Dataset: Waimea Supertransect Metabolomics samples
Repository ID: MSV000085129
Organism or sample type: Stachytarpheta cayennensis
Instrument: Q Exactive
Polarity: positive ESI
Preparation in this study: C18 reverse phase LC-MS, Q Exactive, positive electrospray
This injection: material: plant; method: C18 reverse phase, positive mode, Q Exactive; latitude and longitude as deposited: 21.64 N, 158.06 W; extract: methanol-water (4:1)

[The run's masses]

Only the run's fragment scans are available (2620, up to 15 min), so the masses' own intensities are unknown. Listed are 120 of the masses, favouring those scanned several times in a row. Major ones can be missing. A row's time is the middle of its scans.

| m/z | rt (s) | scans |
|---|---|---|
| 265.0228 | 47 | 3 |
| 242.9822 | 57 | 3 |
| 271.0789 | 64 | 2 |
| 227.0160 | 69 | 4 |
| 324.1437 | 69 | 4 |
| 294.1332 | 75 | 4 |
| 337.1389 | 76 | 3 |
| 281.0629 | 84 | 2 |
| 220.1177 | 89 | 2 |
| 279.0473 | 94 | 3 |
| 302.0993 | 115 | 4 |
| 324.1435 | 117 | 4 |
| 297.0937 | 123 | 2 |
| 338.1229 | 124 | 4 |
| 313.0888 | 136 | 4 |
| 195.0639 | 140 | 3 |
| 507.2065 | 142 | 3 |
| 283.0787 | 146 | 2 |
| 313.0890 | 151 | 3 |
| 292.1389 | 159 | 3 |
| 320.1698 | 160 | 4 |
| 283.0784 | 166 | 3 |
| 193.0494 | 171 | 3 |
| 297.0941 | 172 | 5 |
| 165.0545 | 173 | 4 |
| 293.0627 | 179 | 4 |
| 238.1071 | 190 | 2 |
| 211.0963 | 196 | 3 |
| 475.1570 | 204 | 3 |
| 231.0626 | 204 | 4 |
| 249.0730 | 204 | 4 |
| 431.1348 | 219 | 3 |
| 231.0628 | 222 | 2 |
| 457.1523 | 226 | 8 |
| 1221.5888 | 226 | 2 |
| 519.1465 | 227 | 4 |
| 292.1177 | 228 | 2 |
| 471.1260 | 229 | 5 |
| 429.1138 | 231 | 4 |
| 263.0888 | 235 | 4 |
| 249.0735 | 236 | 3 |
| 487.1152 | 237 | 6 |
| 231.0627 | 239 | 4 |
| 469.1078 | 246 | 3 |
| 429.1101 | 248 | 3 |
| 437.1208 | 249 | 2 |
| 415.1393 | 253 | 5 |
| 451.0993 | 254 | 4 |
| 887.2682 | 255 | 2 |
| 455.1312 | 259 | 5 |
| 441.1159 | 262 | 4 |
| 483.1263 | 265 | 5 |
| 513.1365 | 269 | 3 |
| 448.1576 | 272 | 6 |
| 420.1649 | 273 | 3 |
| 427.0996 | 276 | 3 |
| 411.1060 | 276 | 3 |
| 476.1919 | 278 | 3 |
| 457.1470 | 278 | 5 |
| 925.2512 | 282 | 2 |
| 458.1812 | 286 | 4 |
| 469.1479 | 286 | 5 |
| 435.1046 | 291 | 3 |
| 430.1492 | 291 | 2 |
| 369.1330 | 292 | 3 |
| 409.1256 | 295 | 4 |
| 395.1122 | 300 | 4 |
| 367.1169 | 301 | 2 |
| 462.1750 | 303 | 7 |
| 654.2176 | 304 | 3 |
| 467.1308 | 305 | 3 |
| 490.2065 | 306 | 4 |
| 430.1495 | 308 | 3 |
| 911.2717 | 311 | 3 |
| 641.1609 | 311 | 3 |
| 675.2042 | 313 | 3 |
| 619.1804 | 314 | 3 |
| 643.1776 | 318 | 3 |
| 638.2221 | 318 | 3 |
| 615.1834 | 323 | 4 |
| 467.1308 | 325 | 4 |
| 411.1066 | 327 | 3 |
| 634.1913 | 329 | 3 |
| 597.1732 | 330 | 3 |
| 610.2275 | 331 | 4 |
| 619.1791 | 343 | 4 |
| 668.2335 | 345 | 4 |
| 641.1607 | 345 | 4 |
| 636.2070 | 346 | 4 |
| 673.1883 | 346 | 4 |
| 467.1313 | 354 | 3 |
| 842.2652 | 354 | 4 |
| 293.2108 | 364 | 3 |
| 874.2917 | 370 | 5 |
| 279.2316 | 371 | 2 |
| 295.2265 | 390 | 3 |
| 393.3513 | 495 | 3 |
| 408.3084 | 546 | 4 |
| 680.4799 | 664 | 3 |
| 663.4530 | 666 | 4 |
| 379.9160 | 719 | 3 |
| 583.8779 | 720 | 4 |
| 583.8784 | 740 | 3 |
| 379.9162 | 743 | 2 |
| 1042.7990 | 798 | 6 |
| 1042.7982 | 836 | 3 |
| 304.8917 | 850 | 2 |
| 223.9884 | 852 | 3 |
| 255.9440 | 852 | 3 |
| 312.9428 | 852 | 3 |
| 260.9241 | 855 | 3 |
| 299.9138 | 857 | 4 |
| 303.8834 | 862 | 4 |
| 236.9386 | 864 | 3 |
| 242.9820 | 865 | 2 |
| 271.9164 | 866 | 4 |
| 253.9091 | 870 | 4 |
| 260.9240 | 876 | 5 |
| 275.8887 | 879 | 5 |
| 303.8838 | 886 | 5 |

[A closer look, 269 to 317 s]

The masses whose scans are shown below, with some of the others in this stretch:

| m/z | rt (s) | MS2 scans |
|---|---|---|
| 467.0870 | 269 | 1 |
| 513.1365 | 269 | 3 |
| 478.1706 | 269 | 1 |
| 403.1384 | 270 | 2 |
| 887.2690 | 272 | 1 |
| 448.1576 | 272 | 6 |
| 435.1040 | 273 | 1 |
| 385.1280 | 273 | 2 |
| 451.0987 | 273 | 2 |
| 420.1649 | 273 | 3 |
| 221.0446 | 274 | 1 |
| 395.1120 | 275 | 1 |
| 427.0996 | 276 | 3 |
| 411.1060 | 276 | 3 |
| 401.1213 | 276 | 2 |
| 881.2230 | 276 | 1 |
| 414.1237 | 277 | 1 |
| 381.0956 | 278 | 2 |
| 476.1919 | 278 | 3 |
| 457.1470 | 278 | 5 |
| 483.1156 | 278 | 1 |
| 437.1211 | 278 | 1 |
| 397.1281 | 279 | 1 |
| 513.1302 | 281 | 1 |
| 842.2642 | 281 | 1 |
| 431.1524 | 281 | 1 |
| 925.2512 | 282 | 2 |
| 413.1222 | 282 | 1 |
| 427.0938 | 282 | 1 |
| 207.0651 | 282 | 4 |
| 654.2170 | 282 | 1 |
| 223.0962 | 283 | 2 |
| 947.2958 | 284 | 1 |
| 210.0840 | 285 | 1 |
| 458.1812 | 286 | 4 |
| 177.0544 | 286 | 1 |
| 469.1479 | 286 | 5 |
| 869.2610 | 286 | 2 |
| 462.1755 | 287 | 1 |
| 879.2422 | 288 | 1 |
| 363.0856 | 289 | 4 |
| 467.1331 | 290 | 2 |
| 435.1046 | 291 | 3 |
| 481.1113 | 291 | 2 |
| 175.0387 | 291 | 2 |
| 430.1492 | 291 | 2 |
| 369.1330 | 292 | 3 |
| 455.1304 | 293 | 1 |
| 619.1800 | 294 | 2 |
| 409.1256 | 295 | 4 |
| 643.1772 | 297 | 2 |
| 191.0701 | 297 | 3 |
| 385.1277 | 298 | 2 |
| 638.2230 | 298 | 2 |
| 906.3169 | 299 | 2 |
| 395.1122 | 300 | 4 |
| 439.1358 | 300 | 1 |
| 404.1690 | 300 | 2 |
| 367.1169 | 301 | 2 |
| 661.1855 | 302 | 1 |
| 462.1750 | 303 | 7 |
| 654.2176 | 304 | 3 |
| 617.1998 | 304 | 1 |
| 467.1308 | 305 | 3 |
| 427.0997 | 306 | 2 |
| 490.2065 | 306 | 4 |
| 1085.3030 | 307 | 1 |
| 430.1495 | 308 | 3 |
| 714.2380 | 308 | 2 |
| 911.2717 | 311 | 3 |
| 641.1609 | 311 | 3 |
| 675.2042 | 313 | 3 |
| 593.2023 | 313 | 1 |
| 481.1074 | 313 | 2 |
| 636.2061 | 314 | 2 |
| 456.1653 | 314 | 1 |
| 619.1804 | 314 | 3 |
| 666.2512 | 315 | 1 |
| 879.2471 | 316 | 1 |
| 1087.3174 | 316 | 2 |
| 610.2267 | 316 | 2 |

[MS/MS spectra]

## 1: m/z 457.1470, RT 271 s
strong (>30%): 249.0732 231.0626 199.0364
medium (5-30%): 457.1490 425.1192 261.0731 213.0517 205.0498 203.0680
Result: Likely formula C22H26O9 ([M+Na]+, ion C22H26NaO9+).

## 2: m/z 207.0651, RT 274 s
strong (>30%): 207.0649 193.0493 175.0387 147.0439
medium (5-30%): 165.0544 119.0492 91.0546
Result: The ion is C11H11O4+.

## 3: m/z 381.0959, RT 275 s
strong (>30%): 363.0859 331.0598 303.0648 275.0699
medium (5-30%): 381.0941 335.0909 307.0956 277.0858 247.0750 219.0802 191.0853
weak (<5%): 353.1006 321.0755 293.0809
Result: Mass differences fit H2O to 363.0859, CH2O2 to 335.0909, C2H2O3 to 307.0956. Best ion formula, uncertain: C21H17O7+.

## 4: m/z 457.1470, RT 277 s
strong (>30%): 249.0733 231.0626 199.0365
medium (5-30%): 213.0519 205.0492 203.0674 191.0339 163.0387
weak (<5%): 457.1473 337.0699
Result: Fragment formulas: 249.0733 C11H14NaO5+, 231.0626 C11H12NaO4+, 199.0365 C10H8NaO3+. Likely formula C22H26O9 ([M+Na]+, ion C22H26NaO9+).

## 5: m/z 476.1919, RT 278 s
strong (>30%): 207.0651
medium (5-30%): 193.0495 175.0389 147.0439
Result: Formula candidates: C24H30NO9+ 0.44. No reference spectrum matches.

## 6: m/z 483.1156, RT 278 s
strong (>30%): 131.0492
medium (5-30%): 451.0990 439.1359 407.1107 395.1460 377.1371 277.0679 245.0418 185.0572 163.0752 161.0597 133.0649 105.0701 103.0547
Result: By mass alone: 105.0701 C8H9+, 103.0547 C8H7+. No confident formula. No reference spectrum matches.

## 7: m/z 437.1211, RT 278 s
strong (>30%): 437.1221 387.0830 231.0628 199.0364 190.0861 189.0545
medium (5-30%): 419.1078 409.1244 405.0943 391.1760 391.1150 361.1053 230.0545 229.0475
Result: Likely formula C22H22O8 ([M+Na]+, ion C22H22NaO8+).

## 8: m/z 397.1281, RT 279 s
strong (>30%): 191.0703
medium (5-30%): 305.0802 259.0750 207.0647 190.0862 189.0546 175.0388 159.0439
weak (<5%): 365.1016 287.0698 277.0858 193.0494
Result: The ion is C22H21O7+.
Structure candidates for C22H20O7 [M+H]+, most likely first:
0.13 Preussomerin YT2, COC1CCC23Oc4cccc5c4C(Oc4ccc(O)c1c42)(O3)C(OC)CC5=O
0.03 COC(=O)C1=COC2OC3C(=Cc4ccc(C)c(OC)c4)C(=O)OC34C=CC1C24
0.84 something else

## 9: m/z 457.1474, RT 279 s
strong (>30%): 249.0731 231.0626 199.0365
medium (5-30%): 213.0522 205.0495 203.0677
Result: Likely formula C22H26O9 ([M+Na]+, ion C22H26NaO9+).

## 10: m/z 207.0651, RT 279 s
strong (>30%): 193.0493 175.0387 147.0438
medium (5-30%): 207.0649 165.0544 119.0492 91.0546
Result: The ion is C11H11O4+.

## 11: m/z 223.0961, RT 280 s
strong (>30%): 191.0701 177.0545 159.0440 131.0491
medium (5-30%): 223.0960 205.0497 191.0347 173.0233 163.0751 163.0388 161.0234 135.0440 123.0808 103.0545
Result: Mass differences fit CH4O to 191.0701, C2H6O to 177.0545, C2H4O2 to 163.0751. Likely formula C12H14O4 ([M+H]+, ion C12H15O4+).
Structure candidates for C12H14O4 [M+H]+, most likely first:
0.06 dimethyl 2-benzylpropanedioate, COC(=O)C(Cc1ccccc1)C(=O)OC
0.04 dimethyl 3,3a,6,6a-tetrahydropentalene-1,4-dicarboxylate, COC(=O)C1=CCC2C(C(=O)OC)=CCC12
0.90 something else

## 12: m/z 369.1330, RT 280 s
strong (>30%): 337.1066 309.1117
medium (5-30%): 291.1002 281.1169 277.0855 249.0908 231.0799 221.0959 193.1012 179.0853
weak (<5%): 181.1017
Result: Mass differences fit C2H4O2 to 309.1117. Likely formula C21H20O6 ([M+H]+, ion C21H21O6+).

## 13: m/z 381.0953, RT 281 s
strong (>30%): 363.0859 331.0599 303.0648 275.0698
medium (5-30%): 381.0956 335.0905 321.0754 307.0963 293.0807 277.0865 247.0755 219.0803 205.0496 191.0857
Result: Mass differences fit H2O to 363.0859, CH2O2 to 335.0905, C2H2O3 to 307.0963. Fragments: 363.0859 C21H15O6+, 331.0599 C20H11O5+. Best ion formula, uncertain: C21H17O7+.

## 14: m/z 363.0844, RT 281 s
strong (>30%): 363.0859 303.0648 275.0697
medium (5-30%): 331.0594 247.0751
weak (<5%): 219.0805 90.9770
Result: Mass differences fit CH4O to 331.0594, C2H4O2 to 303.0648. Assigned product ions: 247.0751 C17H11O2+, 219.0805 C16H11O+. Best ion formula, uncertain: C21H15O6+.

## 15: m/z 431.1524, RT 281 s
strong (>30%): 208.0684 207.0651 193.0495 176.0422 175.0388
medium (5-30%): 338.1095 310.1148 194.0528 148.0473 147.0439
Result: Likely formula C22H20O8 ([M+NH4]+, ion C22H24NO8+). The selected precursor is its M+1 isotope peak.

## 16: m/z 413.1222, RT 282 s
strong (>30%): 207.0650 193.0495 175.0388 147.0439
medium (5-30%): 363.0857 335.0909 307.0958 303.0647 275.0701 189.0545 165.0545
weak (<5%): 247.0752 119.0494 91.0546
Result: Fragment formulas: 207.0650 C11H11O4+, 193.0495 C10H9O4+, 175.0388 C10H7O3+, 147.0439 C9H7O2+. Best ion formula, uncertain: C22H21O8+.

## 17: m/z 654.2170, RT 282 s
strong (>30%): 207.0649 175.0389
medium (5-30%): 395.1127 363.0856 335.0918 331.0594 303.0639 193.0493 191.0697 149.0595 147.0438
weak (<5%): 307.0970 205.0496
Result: Likely formula C33H32O13 ([M+NH4]+, ion C33H36NO13+).

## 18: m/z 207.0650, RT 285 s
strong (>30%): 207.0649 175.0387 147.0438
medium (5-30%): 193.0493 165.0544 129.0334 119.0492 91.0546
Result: The ion is C11H11O4+.

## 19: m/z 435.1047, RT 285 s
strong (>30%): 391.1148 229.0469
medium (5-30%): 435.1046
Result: The ion is C22H20NaO8+.

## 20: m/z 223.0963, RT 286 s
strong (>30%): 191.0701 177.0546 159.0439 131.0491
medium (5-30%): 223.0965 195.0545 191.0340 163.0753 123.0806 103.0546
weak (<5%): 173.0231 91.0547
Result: Likely formula C12H14O4 ([M+H]+, ion C12H15O4+).
Structure candidates for C12H14O4 [M+H]+, most likely first:
0.06 dimethyl 2-benzylpropanedioate, COC(=O)C(Cc1ccccc1)C(=O)OC
0.04 dimethyl 3,3a,6,6a-tetrahydropentalene-1,4-dicarboxylate, COC(=O)C1=CCC2C(C(=O)OC)=CCC12
0.90 something else

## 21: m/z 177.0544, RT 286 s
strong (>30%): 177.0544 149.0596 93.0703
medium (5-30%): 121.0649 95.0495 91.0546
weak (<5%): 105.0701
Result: Assigned product ions: 149.0596 C9H9O2+, 121.0649 C8H9O+, 93.0703 C7H9+, 91.0546 C7H7+. The ion is C10H9O3+. Likely class: Benzofurans.

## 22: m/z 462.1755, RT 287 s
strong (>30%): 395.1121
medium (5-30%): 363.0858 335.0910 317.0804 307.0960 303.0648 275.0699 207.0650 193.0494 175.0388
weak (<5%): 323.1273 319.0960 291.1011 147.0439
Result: Likely formula C23H24O9 ([M+NH4]+, ion C23H28NO9+).

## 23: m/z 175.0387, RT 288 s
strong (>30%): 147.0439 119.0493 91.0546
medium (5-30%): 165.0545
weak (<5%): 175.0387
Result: The ion is C10H7O3+.

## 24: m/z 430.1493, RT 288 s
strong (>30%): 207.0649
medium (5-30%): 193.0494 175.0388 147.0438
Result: Assigned ions: 207.0649 C11H11O4+, 175.0388 C10H7O3+. The ion is C22H24NO8+.

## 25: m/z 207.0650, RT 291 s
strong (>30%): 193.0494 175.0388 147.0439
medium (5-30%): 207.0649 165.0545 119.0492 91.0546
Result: Peaks explained: 193.0494 C10H9O4+, 175.0388 C10H7O3+, 165.0545 C9H9O3+, 147.0439 C9H7O2+, 119.0492 C8H7O+, 91.0546 C7H7+. The ion is C11H11O4+.

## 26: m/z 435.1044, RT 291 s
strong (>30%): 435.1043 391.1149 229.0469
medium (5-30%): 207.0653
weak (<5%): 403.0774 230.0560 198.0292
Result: The ion is C22H20NaO8+.

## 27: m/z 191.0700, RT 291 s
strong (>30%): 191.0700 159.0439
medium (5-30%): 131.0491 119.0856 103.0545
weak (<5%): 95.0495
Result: Assigned ions: 159.0439 C10H7O2+, 131.0491 C9H7O+, 119.0856 C9H11+, 103.0545 C8H7+. Level 3: related to the [M+H-H2O]+ ion of Sinapyl alcohol, COc1cc(C=CCO)cc(OC)c1O, with -H2 (-2.0157 Da). (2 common, 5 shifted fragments) Ion formula C11H11O3+. The scaffold is a hypothesis.

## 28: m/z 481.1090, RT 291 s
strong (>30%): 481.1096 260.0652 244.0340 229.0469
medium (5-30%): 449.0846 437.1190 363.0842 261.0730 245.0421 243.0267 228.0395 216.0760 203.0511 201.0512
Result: Likely formula C23H22O10 ([M+Na]+, ion C23H22NaO10+).

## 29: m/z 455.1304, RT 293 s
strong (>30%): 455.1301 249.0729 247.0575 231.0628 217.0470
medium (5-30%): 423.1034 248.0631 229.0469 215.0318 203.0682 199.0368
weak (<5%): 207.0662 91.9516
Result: Likely formula C22H24O9 ([M+Na]+, ion C22H24NaO9+).

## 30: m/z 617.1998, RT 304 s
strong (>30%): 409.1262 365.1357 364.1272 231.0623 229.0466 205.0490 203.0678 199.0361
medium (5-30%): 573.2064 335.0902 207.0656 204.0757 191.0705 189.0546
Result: Assigned product ions: 409.1262 C21H22NaO7+, 365.1357 C20H22NaO5+, 231.0623 C11H12NaO4+, 203.0678 C10H12NaO3+. Likely formula C32H34O11 ([M+Na]+, ion C32H34NaO11+).

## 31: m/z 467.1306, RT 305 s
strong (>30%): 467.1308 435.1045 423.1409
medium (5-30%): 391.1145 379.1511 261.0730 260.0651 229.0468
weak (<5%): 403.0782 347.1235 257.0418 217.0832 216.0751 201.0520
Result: Mass differences fit CO2 to 423.1409. Assigned product ions: 261.0730 C12H14NaO5+, 229.0468 C11H10NaO4+, 201.0520 C10H10NaO3+. Likely formula C23H24O9 ([M+Na]+, ion C23H24NaO9+).

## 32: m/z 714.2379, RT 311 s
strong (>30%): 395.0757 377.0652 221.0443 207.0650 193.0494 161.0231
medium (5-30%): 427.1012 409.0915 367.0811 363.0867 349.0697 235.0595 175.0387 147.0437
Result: Likely formula C35H36O15 ([M+NH4]+, ion C35H40NO15+).

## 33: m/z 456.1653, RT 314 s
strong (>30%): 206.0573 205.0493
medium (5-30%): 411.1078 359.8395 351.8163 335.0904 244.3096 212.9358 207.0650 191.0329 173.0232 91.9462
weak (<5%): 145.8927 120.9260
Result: Best ion formula, uncertain: C24H26NO8+. This ion alone may not settle the call.

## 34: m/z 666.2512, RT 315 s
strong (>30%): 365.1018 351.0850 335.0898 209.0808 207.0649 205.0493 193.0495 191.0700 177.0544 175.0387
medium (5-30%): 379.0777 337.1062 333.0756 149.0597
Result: Assigned ions: 365.1018 C21H17O6+, 207.0649 C11H11O4+, 205.0493 C11H9O4+, 191.0700 C11H11O3+, 177.0544 C10H9O3+, 175.0387 C10H7O3+. Likely formula C35H36O12 ([M+NH4]+, ion C35H40NO12+).

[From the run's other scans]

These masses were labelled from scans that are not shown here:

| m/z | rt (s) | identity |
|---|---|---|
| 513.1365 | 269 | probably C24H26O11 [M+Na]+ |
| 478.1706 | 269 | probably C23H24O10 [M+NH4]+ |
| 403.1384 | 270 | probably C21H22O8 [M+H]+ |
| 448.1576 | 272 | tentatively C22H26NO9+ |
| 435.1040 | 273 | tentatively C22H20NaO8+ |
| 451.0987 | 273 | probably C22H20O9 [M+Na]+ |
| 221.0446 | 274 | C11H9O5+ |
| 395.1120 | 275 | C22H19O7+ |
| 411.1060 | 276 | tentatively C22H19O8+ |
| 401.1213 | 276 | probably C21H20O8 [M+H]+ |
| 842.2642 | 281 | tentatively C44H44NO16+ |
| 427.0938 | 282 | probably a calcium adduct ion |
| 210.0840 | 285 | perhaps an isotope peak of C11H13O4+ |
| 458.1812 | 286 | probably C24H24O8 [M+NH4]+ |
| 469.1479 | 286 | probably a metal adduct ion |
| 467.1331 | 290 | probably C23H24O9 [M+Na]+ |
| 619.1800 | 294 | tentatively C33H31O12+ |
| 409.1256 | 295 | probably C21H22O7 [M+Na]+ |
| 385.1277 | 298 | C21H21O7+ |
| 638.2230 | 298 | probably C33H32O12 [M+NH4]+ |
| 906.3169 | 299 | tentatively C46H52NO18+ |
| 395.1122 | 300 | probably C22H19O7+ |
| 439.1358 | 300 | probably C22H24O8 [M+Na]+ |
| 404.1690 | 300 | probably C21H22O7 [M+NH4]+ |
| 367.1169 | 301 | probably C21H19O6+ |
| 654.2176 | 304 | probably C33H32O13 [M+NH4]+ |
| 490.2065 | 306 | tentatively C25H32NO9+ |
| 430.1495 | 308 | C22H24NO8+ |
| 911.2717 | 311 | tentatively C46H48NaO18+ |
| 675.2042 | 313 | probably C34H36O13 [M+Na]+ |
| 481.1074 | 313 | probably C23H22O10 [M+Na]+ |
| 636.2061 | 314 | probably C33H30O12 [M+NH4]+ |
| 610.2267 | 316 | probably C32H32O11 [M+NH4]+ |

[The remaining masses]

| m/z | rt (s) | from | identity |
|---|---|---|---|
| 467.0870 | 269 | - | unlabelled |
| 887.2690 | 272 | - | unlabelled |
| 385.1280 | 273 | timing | probably [M+H-H2O]+ of the molecule that gives 403.1384 (C21H22O8) |
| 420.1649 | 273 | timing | probably [M+NH4]+ of the molecule that gives 403.1384 (C21H22O8) |
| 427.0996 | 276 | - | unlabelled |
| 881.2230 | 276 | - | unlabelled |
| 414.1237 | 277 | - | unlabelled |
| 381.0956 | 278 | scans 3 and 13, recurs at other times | tentatively C21H17O7+ (perhaps background, or a peak's tail) |
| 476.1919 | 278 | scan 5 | unlabelled |
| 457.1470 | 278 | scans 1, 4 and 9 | probably C22H26O9 [M+Na]+ |
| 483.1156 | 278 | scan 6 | unlabelled |
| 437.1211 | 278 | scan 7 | probably C22H22O8 [M+Na]+ |
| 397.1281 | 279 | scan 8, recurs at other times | C22H21O7+ (perhaps background, or a peak's tail) |
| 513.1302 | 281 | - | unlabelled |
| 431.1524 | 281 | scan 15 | perhaps an isotope peak of C22H24NO8+ |
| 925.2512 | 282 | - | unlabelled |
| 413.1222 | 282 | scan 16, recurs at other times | tentatively C22H21O8+ (perhaps background, or a peak's tail) |
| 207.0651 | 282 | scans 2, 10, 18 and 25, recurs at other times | C11H11O4+ (perhaps background, or a peak's tail) |
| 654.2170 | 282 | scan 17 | probably C33H32O13 [M+NH4]+ |
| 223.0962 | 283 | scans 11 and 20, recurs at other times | probably C12H14O4 [M+H]+ (perhaps background, or a peak's tail) |
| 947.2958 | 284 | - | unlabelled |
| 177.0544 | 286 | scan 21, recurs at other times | C10H9O3+ (perhaps background, or a peak's tail) |
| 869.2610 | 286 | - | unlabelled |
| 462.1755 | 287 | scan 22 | probably C23H24O9 [M+NH4]+ |
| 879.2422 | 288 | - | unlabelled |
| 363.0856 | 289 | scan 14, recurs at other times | tentatively C21H15O6+ (perhaps background, or a peak's tail) |
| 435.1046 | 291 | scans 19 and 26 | C22H20NaO8+ |
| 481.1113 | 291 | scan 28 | probably C23H22O10 [M+Na]+ |
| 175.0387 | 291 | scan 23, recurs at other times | C10H7O3+ (perhaps background, or a peak's tail) |
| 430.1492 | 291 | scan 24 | C22H24NO8+ |
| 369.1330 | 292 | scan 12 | probably C21H20O6 [M+H]+ |
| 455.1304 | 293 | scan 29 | probably C22H24O9 [M+Na]+ |
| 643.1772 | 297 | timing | probably [M+Na]+ of the molecule that gives 638.2230 (C33H32O12) |
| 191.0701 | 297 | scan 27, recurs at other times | C11H11O3+ (perhaps background, or a peak's tail) |
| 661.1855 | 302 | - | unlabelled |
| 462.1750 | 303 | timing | probably [M+NH4]+ of the molecule that gives 467.1308 (C23H24O9) |
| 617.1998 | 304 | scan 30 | probably C32H34O11 [M+Na]+ |
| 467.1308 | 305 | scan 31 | probably C23H24O9 [M+Na]+ |
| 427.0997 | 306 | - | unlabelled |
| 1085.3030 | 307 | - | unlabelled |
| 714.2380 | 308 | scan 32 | probably C35H36O15 [M+NH4]+ |
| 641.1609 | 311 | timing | probably [M+Na]+ of the molecule that gives 636.2061 (C33H30O12) |
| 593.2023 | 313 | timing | probably [M+H]+ of the molecule that gives 610.2267 (C32H32O11) |
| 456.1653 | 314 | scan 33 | tentatively C24H26NO8+ |
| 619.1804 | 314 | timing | probably [M+H]+ of the molecule that gives 636.2061 (C33H30O12) |
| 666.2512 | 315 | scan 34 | probably C35H36O12 [M+NH4]+ |
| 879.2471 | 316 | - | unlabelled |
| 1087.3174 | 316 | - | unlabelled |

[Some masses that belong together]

- At 270 s, 3 masses probably come from one molecule, C21H22O8: 403.1384 [M+H]+, 420.1649 [M+NH4]+ and 385.1280 [M+H-H2O]+.
- At 298 s, 2 masses probably come from one molecule, C33H32O12: 638.2230 [M+NH4]+ and 643.1772 [M+Na]+.
- At 305 s, 2 masses probably come from one molecule, C23H24O9: 467.1308 [M+Na]+ and 462.1750 [M+NH4]+.
- At 314 s, 3 masses probably come from one molecule, C33H30O12: 636.2061 [M+NH4]+, 619.1804 [M+H]+ and 641.1609 [M+Na]+.
- At 316 s, 2 masses probably come from one molecule, C32H32O11: 610.2267 [M+NH4]+ and 593.2023 [M+H]+.